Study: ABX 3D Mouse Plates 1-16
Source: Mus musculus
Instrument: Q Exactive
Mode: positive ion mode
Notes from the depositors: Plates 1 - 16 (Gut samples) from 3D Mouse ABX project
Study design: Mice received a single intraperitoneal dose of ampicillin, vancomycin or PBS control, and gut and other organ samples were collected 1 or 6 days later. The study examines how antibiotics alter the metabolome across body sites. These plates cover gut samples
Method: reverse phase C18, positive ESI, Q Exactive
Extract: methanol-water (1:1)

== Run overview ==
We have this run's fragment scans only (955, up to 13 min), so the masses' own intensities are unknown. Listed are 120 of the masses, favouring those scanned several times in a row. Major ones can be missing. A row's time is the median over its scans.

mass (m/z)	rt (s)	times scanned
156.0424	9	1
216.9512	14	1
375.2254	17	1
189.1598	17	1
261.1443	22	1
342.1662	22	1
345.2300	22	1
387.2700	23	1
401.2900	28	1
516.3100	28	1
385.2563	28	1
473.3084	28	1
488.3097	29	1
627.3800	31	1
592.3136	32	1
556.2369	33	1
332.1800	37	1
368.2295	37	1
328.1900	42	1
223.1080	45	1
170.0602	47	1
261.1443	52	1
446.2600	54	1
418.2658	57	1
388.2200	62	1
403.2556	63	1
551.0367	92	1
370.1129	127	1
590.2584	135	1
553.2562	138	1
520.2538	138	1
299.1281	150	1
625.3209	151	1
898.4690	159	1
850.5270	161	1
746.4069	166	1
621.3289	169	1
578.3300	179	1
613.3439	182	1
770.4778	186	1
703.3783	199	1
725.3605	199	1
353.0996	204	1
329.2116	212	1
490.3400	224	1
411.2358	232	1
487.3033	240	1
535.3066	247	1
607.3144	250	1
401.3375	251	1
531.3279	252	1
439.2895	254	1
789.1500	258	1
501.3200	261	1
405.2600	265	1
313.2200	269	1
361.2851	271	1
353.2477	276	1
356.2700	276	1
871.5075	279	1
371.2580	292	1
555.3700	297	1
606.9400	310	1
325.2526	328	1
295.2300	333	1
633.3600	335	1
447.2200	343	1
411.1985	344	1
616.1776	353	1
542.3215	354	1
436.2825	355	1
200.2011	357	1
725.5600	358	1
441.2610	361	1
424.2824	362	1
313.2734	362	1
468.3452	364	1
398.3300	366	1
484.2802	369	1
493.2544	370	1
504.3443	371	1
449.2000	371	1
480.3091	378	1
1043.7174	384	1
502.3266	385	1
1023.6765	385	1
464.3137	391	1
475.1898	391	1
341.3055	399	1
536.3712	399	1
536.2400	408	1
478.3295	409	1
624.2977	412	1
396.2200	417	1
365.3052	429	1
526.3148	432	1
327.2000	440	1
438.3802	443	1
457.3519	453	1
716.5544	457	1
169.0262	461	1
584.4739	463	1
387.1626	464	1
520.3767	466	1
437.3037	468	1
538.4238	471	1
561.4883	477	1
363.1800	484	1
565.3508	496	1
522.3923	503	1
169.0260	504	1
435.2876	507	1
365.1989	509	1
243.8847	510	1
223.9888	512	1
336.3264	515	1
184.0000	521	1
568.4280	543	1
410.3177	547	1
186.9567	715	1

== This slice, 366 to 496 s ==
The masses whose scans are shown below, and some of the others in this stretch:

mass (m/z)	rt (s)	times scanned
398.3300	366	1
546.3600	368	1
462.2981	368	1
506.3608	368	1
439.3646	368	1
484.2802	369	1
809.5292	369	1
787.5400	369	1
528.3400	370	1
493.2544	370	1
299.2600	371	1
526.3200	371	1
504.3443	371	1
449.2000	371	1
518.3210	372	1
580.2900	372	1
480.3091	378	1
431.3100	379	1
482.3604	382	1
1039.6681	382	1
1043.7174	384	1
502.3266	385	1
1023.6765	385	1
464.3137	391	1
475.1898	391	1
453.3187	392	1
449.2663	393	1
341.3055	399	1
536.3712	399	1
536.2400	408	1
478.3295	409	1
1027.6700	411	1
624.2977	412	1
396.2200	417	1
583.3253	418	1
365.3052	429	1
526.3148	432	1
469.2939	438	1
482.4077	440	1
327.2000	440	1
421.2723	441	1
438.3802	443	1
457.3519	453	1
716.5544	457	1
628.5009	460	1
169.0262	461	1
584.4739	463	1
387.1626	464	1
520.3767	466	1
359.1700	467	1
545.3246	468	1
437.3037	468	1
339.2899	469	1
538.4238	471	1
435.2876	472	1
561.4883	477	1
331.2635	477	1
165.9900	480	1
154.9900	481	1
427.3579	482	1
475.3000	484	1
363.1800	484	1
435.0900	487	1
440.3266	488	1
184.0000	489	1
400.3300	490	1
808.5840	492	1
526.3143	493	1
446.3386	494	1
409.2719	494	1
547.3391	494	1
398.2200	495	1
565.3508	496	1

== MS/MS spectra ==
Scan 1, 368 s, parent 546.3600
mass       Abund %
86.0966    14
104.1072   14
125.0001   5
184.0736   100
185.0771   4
Fragments with one fitting formula: 104.1072 C5H14NO+, 86.0966 C5H12N+. No formula scored well. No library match.

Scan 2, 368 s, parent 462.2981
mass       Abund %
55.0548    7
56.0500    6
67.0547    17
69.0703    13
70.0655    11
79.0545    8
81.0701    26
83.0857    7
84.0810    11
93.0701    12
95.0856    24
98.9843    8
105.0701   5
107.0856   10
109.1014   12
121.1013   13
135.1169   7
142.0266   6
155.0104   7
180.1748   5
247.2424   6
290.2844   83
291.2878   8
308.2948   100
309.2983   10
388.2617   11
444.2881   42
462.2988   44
Probably LPE O-18:3, C23H44NO6P, as [M+H]+.
Fragment ions:
55.0548 C4H7+
56.0500 C3H6N+
67.0547 C5H7+
69.0703 C5H9+
70.0655 C4H8N+
79.0545 C6H7+
81.0701 C6H9+
83.0857 C6H11+
84.0810 C5H10N+
93.0701 C7H9+
95.0856 C7H11+
98.9843 H4O4P+
105.0701 C8H9+
107.0856 C8H11+
109.1014 C8H13+
121.1013 C9H13+
135.1169 C10H15+
142.0266 C2H9NO4P+
155.0104 C3H8O5P+
180.1748 C12H22N+
247.2424 C18H31+
290.2844 C20H36N+
308.2948 C20H38NO+
388.2617 C20H39NO4P+ (C3H6O2 lost)
444.2881 C23H43NO5P+ (H2O lost)
462.2988 precursor

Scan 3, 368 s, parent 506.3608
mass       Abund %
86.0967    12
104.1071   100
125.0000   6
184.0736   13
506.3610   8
Probably LPC O-18:2, C26H52NO6P, as [M+H]+.
Fragment ions:
86.0967 C5H12N+
104.1071 C5H14NO+
125.0000 C2H6O4P+
184.0736 C5H15NO4P+
506.3610 precursor

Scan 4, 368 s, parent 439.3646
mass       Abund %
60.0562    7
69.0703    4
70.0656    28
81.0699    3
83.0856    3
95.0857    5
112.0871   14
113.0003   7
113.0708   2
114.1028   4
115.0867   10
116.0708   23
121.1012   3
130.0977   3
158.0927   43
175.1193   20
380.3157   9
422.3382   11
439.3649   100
A weak lead: FA 18:1 amide of arginine, C24H46N4O3, [M+H]+.
Fragment ions:
69.0703 C5H9+
70.0656 C4H8N+
81.0699 C6H9+
83.0856 C6H11+
95.0857 C7H11+
112.0871 C5H10N3+
113.0708 C5H9N2O+
114.1028 C5H12N3+
115.0867 C5H11N2O+
116.0708 C5H10NO2+
121.1012 C9H13+
130.0977 C5H12N3O+
158.0927 C6H12N3O2+
175.1193 C6H15N4O2+
380.3157 C23H42NO3+ (CH5N3 lost)
422.3382 C24H44N3O3+ (NH3 lost)
439.3649 precursor

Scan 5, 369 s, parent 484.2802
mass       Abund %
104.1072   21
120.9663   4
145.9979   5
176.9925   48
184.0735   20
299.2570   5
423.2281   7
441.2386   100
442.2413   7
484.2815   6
Comes out with scan 2, and together they fit one molecule, C23H44NO6P, as [M+H]+ there and [M+Na]+ here. A weak lead: LPE O-18:3, C23H44NO6P, [M+Na]+.
Fragment ions:
104.1072 C5H14NO+
145.9979 C2H6NNaO3P+
176.9925 C3H7NaO5P+
423.2281 C21H37NaO5P+ (C2H7NO lost)
441.2386 C21H39NaO6P+ (C2H5N lost)
484.2815 precursor

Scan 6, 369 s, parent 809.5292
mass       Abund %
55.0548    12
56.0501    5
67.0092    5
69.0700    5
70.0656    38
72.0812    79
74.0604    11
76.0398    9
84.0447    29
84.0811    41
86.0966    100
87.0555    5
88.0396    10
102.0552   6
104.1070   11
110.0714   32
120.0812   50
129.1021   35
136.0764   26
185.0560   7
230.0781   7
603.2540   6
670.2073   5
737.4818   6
Best ion formula, uncertain: C46H78N2NaO4S2+. This ion alone may not settle the call.
Fragment ions:
55.0548 C4H7+
56.0501 C3H6N+
69.0700 C5H9+
70.0656 C4H8N+
72.0812 C4H10N+
74.0604 C3H8NO+
76.0398 C2H6NO2+
84.0447 C4H6NO+
84.0811 C5H10N+
86.0966 C5H12N+
87.0555 C3H7N2O+
88.0396 C3H6NO2+
102.0552 C4H8NO2+
104.1070 C5H14NO+
120.0812 C8H10N+
129.1021 C6H13N2O+
136.0764 C8H10NO+
185.0560 C7H9N2O4+

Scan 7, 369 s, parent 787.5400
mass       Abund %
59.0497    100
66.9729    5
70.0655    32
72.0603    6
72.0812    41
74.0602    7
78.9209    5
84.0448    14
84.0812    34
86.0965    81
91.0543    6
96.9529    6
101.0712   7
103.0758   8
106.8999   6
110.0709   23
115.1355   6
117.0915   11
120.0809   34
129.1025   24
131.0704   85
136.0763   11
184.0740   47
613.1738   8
Fragments with one fitting formula: 136.0763 C8H10NO+, 131.0704 C6H11O3+, 129.1025 C6H13N2O+, 120.0809 C8H10N+, 117.0915 C6H13O2+, 110.0709 C5H8N3+, 103.0758 C5H11O2+, 101.0712 C4H9N2O+, 91.0543 C7H7+, 86.0965 C5H12N+, 84.0812 C5H10N+, 84.0448 C4H6NO+, 74.0602 C3H8NO+, 72.0812 C4H10N+, 70.0655 C4H8N+, 59.0497 C3H7O+. No formula scored well. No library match.

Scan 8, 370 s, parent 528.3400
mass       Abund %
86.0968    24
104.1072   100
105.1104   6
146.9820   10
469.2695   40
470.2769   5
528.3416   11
Probably LPC O-18:2, C26H52NO6P, as [M+Na]+.
Fragment ions:
86.0968 C5H12N+
104.1072 C5H14NO+
146.9820 C2H5NaO4P+
469.2695 C23H43NaO6P+ (C3H9N lost)
528.3416 precursor

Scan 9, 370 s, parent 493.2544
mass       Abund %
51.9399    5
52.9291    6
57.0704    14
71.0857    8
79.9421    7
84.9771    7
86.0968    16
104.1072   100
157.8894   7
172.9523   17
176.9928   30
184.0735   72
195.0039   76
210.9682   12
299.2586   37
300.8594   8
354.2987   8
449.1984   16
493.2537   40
Fragments with one fitting formula: 104.1072 C5H14NO+, 86.0968 C5H12N+, 71.0857 C5H11+, 57.0704 C4H9+. No formula scored well. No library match.

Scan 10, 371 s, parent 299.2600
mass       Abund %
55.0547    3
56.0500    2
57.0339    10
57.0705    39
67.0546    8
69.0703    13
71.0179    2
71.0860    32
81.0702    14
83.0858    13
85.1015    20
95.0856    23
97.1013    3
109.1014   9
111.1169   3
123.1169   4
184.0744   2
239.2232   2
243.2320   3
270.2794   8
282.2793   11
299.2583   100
A weak lead: MG 15:0, C18H36O4, [M+H-H2O]+.
Fragment ions:
55.0547 C4H7+
57.0339 C3H5O+
57.0705 C4H9+
67.0546 C5H7+
69.0703 C5H9+
71.0860 C5H11+
81.0702 C6H9+
83.0858 C6H11+
85.1015 C6H13+
95.0856 C7H11+
97.1013 C7H13+
109.1014 C8H13+
111.1169 C8H15+
123.1169 C9H15+
243.2320 C15H31O2+ (C3H4O lost)
299.2583 precursor

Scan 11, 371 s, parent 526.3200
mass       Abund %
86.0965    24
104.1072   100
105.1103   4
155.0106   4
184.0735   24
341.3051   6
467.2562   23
Fragments with one fitting formula: 104.1072 C5H14NO+, 86.0965 C5H12N+. Ranked ion formulas (unconfirmed): C28H48NO6S+, score 0.46. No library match.

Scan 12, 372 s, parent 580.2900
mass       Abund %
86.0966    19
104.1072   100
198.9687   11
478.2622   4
Fragments with one fitting formula: 104.1072 C5H14NO+, 86.0966 C5H12N+. No formula scored well. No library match.

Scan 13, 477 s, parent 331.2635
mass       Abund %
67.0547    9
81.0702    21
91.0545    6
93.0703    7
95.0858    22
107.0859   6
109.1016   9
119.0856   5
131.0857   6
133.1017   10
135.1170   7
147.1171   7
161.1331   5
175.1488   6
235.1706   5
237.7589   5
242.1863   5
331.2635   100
A weak lead: FA 22:4;O, C22H36O3, [M+H-H2O]+.
Fragment ions:
67.0547 C5H7+
81.0702 C6H9+
91.0545 C7H7+
93.0703 C7H9+
95.0858 C7H11+
107.0859 C8H11+
109.1016 C8H13+
119.0856 C9H11+
131.0857 C10H11+
133.1017 C10H13+
135.1170 C10H15+
147.1171 C11H15+
161.1331 C12H17+
175.1488 C13H19+
235.1706 C15H23O2+ (C7H12 lost)
331.2635 precursor

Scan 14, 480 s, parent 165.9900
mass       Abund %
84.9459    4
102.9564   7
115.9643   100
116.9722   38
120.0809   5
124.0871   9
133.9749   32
Reads as inorganic or metal-containing ion.

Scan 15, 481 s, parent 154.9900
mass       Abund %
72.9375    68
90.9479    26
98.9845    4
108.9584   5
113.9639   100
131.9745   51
Reads as inorganic or metal-containing ion.

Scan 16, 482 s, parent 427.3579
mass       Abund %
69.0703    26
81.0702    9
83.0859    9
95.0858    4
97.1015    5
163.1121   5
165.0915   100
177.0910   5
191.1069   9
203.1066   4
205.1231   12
Ion C29H47O2+, likely [M+H]+ of C29H46O2; structure open. Likely class: Prenol lipids.
Candidates for C29H46O2 [M+H]+, with the chance of each:
CC(C)=CCCC(C)=CCCC(C)CCCC1(C)CCc2c(C)c(O)c(C)c(C)c2O1, p=49%
not listed, p=51%
Fragment ions:
69.0703 C5H9+
81.0702 C6H9+
83.0859 C6H11+
95.0858 C7H11+
97.1015 C7H13+
163.1121 C11H15O+
165.0915 C10H13O2+
177.0910 C11H13O2+
191.1069 C12H15O2+
203.1066 C13H15O2+
205.1231 C13H17O2+

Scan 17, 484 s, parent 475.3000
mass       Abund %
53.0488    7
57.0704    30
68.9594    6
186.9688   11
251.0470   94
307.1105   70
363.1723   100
[M+H]+ of C28H43O4P; best candidate, uncertain: bis(2,4-ditert-butylphenyl) hydrogen phosphate, CC(C)(C)c1ccc(OP(=O)(O)Oc2ccc(C(C)(C)C)cc2C(C)(C)C)c(C(C)(C)C)c1. Likely class: Organic phosphoric acids and derivatives.
Candidates for C28H43O4P [M+H]+, with the chance of each:
bis(2,4-ditert-butylphenyl) hydrogen phosphate, CC(C)(C)c1ccc(OP(=O)(O)Oc2ccc(C(C)(C)C)cc2C(C)(C)C)c(C(C)(C)C)c1, p=57%
not listed, p=43%
Fragment ions:
57.0704 C4H9+
251.0470 C12H12O4P+
307.1105 C16H20O4P+
363.1723 C20H28O4P+

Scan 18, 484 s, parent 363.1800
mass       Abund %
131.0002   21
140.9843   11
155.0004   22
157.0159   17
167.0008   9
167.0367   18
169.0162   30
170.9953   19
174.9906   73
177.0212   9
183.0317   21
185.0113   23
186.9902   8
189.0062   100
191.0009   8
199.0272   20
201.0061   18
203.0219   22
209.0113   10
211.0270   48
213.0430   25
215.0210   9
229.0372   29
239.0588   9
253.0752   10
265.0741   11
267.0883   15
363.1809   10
Reads as metal adduct ion.

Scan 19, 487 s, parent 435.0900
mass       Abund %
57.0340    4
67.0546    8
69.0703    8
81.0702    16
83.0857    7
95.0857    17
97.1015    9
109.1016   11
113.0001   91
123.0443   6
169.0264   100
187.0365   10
Ranked ion formulas (unconfirmed): C13H24O14P+, score 0.63; C18H20NaO11+, score 0.29. The first would be C13H23O14P as [M+H]+. If C13H24O14P+: assigned ions: 187.0365 C4H12O6P+, 169.0264 C4H10O5P+, 123.0443 C7H7O2+, 113.0001 CH6O4P+, 109.1016 C8H13+, 97.1015 C7H13+, 95.0857 C7H11+, 83.0857 C6H11+, 81.0702 C6H9+, 69.0703 C5H9+, 67.0546 C5H7+, 57.0340 C3H5O+. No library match.

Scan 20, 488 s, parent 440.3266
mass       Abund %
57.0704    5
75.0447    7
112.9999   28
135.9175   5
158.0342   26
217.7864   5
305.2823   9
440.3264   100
Fragments with one fitting formula: 75.0447 C3H7O2+, 57.0704 C4H9+. No formula scored well. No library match.

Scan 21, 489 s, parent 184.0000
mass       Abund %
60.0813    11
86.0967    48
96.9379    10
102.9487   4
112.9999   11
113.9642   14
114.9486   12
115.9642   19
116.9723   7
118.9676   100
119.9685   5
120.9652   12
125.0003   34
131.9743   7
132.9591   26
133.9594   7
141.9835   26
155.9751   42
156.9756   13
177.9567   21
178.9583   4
Reads as inorganic or metal-containing ion.

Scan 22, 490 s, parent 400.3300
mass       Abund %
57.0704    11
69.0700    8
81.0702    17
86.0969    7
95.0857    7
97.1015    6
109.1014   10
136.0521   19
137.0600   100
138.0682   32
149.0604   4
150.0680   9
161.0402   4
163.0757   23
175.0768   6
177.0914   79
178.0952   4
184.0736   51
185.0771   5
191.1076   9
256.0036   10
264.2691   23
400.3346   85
Fragments with one fitting formula: 109.1014 C8H13+, 97.1015 C7H13+, 95.0857 C7H11+, 86.0969 C5H12N+, 81.0702 C6H9+, 69.0700 C5H9+, 57.0704 C4H9+. No formula scored well. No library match.

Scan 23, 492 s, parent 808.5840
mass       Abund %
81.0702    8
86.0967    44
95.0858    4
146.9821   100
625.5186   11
Ion C44H84NNaO8P+, likely [M+Na]+ of C44H84NO8P; structure open.
Fragment ions:
81.0702 C6H9+
86.0967 C5H12N+
95.0858 C7H11+
146.9821 C2H5NaO4P+

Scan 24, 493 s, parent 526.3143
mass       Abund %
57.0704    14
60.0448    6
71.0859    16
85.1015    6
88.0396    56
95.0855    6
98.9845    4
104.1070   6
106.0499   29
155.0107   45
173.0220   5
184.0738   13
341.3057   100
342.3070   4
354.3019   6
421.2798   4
A weak lead: LPS 18:0, C24H48NO9P, [M+H]+.
Fragment ions:
57.0704 C4H9+
60.0448 C2H6NO+
71.0859 C5H11+
85.1015 C6H13+
88.0396 C3H6NO2+
95.0855 C7H11+
98.9845 H4O4P+
104.1070 C5H14NO+
106.0499 C3H8NO3+
155.0107 C3H8O5P+
173.0220 C3H10O6P+
184.0738 C5H15NO4P+
341.3057 C21H41O3+
354.3019 C21H40NO3+

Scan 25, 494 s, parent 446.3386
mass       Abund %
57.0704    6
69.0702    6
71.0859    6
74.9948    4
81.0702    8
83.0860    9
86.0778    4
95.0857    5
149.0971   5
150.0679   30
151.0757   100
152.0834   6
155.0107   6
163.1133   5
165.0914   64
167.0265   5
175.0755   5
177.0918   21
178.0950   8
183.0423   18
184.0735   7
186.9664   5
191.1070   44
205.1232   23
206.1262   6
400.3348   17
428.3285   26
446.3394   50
Mass differences fit H2O to 428.3285, CH2O2 to 400.3348. Ranked ion formulas (unconfirmed): C26H44N3O3+, score 0.67; C24H49NO4P+, score 0.32. The first would be C26H43N3O3 as [M+H]+. If C26H44N3O3+: assigned ions: 428.3285 C26H42N3O2+, 205.1232 C13H17O2+, 191.1070 C12H15O2+, 177.0918 C11H13O2+, 175.0755 C11H11O2+, 165.0914 C10H13O2+, 151.0757 C9H11O2+, 149.0971 C10H13O+, 95.0857 C7H11+, 83.0860 C6H11+, 81.0702 C6H9+, 71.0859 C5H11+, 69.0702 C5H9+, 57.0704 C4H9+. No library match.

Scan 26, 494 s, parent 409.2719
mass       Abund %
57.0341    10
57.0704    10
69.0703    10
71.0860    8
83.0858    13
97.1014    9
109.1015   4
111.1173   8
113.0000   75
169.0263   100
Ion C20H42O6P+, likely [M+H]+ of C20H41O6P; structure open.
Candidates for C20H41O6P [M+H]+, with the chance of each:
CCCCCCCCCCCCCCCC1OCC(COP(=O)(O)OC)O1 (in silico), p=19%
not listed, p=81%
Fragment ions:
57.0341 C3H5O+
57.0704 C4H9+
69.0703 C5H9+
71.0860 C5H11+
83.0858 C6H11+
97.1014 C7H13+
109.1015 C8H13+
111.1173 C8H15+
113.0000 CH6O4P+
169.0263 C4H10O5P+

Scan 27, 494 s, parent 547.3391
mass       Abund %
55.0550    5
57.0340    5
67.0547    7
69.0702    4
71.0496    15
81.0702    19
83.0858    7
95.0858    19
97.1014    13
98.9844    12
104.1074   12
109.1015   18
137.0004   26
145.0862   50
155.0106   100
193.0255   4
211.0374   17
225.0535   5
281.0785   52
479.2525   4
Ion C28H52O8P+, likely [M+H]+ of C28H51O8P; structure open.
Fragment ions:
55.0550 C4H7+
57.0340 C3H5O+
67.0547 C5H7+
69.0702 C5H9+
71.0496 C4H7O+
81.0702 C6H9+
83.0858 C6H11+
95.0858 C7H11+
97.1014 C7H13+
98.9844 H4O4P+
109.1015 C8H13+
137.0004 C3H6O4P+
145.0862 C7H13O3+
155.0106 C3H8O5P+
193.0255 C6H10O5P+
211.0374 C6H12O6P+
225.0535 C7H14O6P+
281.0785 C10H18O7P+

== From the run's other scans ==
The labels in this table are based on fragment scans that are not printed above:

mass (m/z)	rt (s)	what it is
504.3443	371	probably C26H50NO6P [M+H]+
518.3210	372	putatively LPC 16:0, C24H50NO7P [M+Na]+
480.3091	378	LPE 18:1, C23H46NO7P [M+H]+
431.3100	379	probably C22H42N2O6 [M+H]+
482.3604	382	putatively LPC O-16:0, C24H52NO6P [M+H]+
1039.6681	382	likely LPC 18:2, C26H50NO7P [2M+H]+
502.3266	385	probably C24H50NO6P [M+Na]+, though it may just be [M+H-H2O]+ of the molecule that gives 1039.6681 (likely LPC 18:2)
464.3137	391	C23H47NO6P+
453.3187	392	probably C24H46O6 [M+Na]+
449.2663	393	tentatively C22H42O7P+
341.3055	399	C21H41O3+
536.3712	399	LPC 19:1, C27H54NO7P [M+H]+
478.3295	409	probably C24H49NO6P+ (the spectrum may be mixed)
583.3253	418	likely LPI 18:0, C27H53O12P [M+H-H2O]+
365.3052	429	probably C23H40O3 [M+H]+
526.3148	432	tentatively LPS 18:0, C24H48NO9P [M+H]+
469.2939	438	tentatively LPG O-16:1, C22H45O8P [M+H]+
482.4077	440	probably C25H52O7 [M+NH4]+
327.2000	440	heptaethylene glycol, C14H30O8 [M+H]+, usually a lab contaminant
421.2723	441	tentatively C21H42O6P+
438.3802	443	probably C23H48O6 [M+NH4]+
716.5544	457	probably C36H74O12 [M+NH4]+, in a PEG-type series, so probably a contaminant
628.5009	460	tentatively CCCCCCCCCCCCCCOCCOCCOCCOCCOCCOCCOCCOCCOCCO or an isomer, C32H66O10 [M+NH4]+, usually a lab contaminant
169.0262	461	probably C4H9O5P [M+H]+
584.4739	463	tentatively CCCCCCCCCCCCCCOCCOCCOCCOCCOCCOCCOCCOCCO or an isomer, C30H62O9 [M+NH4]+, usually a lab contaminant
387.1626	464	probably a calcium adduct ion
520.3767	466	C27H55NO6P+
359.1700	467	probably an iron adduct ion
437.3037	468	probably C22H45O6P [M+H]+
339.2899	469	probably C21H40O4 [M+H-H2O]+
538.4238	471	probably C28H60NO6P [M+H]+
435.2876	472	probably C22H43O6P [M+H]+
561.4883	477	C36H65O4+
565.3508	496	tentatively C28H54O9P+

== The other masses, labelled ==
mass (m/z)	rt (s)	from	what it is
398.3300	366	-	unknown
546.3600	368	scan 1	unknown
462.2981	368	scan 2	likely LPE O-18:3, C23H44NO6P [M+H]+
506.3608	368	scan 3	likely LPC O-18:2, C26H52NO6P [M+H]+
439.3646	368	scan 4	tentatively FA 18:1 amide of arginine, C24H46N4O3 [M+H]+
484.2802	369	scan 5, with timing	probably [M+Na]+ of the molecule that gives 462.2981 (likely LPE O-18:3)
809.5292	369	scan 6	tentatively C46H78N2NaO4S2+
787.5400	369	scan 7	unknown
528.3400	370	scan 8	likely LPC O-18:2, C26H52NO6P [M+Na]+
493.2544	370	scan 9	unknown
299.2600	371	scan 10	tentatively MG 15:0, C18H36O4 [M+H-H2O]+
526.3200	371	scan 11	unknown
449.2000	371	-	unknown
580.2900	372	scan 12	unknown
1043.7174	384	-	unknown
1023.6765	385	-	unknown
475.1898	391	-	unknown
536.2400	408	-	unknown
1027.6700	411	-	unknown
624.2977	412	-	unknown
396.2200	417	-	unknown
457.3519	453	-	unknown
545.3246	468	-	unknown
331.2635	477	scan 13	tentatively FA 22:4;O, C22H36O3 [M+H-H2O]+
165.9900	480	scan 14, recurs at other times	probably an inorganic or metal-containing ion (perhaps background, or a peak's tail)
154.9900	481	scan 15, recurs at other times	probably an inorganic or metal-containing ion (perhaps background, or a peak's tail)
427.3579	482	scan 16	probably C29H46O2 [M+H]+
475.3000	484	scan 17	tentatively bis(2,4-ditert-butylphenyl) hydrogen phosphate, C28H43O4P [M+H]+, usually a lab contaminant
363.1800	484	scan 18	probably a metal adduct ion
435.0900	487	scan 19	unknown
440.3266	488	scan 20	unknown
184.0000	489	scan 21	probably an inorganic or metal-containing ion
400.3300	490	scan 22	unknown
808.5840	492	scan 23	probably C44H84NO8P [M+Na]+
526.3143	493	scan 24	tentatively LPS 18:0, C24H48NO9P [M+H]+
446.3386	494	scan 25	unknown
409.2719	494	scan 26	probably C20H41O6P [M+H]+
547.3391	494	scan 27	probably C28H51O8P [M+H]+
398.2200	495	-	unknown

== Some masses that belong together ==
- At 368 s, 2 masses probably come from one molecule, likely LPE O-18:3 (C23H44NO6P): 462.2981 [M+H]+ and 484.2802 [M+Na]+.